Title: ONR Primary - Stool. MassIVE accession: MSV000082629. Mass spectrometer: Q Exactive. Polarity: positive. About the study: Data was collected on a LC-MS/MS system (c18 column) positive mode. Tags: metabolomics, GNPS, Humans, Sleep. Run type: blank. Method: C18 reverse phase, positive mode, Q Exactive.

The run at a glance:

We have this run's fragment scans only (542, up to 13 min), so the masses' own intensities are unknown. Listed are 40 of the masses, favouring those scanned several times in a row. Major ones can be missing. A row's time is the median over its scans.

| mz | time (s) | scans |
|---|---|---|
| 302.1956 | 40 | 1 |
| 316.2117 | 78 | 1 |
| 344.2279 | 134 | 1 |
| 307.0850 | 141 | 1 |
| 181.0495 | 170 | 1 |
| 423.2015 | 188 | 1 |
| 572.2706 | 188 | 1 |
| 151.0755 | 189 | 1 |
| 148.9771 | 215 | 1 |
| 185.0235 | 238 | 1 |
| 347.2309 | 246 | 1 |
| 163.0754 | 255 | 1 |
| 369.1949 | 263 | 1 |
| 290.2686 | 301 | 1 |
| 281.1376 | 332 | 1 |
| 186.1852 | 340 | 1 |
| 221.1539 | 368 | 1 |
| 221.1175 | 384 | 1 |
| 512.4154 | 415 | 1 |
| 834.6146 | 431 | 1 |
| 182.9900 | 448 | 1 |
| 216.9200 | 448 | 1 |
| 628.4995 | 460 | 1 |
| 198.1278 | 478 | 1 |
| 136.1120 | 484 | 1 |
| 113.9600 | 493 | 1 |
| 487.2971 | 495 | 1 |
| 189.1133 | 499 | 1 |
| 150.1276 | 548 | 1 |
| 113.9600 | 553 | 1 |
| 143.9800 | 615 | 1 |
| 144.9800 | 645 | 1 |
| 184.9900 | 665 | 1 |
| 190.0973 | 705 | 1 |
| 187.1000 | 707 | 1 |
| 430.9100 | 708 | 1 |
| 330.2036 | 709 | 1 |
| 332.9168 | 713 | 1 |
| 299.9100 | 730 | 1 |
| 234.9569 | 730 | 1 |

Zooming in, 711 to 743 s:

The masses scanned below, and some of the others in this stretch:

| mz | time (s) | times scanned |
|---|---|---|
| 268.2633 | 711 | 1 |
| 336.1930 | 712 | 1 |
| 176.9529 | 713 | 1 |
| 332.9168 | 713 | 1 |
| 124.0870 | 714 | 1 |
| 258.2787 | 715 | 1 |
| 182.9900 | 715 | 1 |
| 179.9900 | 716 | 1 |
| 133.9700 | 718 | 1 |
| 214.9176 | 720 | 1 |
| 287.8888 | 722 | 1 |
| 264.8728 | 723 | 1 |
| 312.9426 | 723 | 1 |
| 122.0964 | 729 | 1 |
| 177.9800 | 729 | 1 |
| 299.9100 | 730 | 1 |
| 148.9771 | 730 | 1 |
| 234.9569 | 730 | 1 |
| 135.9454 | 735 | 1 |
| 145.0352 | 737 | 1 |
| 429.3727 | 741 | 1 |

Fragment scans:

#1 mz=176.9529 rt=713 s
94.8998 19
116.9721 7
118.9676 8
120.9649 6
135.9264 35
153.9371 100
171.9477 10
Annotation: Likely inorganic or metal-containing ion. Estimated probability 0.80.

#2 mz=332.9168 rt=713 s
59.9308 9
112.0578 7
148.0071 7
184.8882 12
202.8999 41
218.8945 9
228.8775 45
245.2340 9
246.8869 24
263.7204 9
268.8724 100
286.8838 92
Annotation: Likely inorganic or metal-containing ion. Estimated probability 0.80.

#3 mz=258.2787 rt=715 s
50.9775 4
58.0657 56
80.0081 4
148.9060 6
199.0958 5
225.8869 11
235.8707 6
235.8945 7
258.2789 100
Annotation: The ion is C16H36NO+. Estimated probability 0.92.
Peaks: 58.0657 C3H8N+; 258.2789 C16H36NO+ precursor

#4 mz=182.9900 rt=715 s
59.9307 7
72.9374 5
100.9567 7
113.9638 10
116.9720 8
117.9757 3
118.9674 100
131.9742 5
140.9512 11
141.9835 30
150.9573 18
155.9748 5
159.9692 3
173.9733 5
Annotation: Likely inorganic or metal-containing ion. Estimated probability 0.80.

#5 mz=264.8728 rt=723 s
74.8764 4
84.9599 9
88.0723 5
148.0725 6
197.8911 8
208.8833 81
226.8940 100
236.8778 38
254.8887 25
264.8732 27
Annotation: Likely inorganic or metal-containing ion. Estimated probability 0.80.

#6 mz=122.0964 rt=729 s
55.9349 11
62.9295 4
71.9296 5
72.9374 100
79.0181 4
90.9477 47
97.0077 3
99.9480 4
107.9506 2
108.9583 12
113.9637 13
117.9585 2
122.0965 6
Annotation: Best ion formula, uncertain: C8H12N+. Much of the strong signal is not assigned to this ion.

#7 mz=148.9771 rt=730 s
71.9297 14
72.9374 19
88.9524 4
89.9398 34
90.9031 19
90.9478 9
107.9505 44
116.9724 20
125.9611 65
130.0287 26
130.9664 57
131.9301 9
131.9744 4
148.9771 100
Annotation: Likely inorganic or metal-containing ion. Estimated probability 0.80.

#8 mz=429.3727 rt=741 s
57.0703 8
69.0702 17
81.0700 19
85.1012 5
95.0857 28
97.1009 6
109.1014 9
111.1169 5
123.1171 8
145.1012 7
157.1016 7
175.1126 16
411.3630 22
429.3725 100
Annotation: Tentatively CCC(CCC(C)C1CCC2C3C(=O)C=C4CC(O)CCC4(C)C3CCC12C)C(C)C or a related isomer (C29H48O2, [M+H]+). Estimated probability 0.50. Likely class: Steroids and steroid derivatives.
Candidates for C29H48O2 [M+H]+, with the chance of each: CCC(CCC(C)C1CCC2C3C(=O)C=C4CC(O)CCC4(C)C3CCC12C)C(C)C, p=0.27; Stigmastane-3,6-dione, CCC(CCC(C)C1CCC2C3CC(=O)C4CC(=O)CCC4(C)C3CCC12C)C(C)C, p=0.08; CCC(CCC(C)C1CCC2C3C(C=O)=C4CC(O)CCC4(C)C3CCC12C)C(C)C, p=0.04; CCC(CCC(C)C1CCC2C3C(=O)C(=O)C4CCCCC4(C)C3CCC12C)C(C)C, p=0.03; not listed, p=0.58
Peaks: 57.0703 C4H9+; 69.0702 C5H9+; 81.0700 C6H9+; 85.1012 C6H13+; 95.0857 C7H11+; 97.1009 C7H13+; 109.1014 C8H13+; 111.1169 C8H15+; 123.1171 C9H15+; 145.1012 C11H13+; 157.1016 C12H13+; 175.1126 C12H15O+; 411.3630 C29H47O+; 429.3725 C29H49O2+ precursor

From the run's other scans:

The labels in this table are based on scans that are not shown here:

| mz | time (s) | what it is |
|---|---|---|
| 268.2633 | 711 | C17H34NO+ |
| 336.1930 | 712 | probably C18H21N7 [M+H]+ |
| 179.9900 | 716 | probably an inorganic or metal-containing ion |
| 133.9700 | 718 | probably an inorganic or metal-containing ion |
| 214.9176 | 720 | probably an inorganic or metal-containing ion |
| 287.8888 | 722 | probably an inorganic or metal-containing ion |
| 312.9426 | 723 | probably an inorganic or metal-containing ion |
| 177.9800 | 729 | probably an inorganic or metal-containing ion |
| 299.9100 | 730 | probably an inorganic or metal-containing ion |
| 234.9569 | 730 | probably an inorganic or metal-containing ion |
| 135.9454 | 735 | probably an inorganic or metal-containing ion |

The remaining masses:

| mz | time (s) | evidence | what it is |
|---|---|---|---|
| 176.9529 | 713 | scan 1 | probably an inorganic or metal-containing ion |
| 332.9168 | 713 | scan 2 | probably an inorganic or metal-containing ion |
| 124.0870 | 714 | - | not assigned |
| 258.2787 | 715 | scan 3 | C16H36NO+ |
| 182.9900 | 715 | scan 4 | probably an inorganic or metal-containing ion |
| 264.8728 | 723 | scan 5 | probably an inorganic or metal-containing ion |
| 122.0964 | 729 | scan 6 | tentatively C8H12N+ (the spectrum may be mixed) |
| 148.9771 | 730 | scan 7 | probably an inorganic or metal-containing ion |
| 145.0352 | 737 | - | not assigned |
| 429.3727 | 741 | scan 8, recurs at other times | tentatively CCC(CCC(C)C1CCC2C3C(=O)C=C4CC(O)CCC4(C)C3CCC12C)C(C)C or an isomer, C29H48O2 [M+H]+ (perhaps background, or a peak's tail) |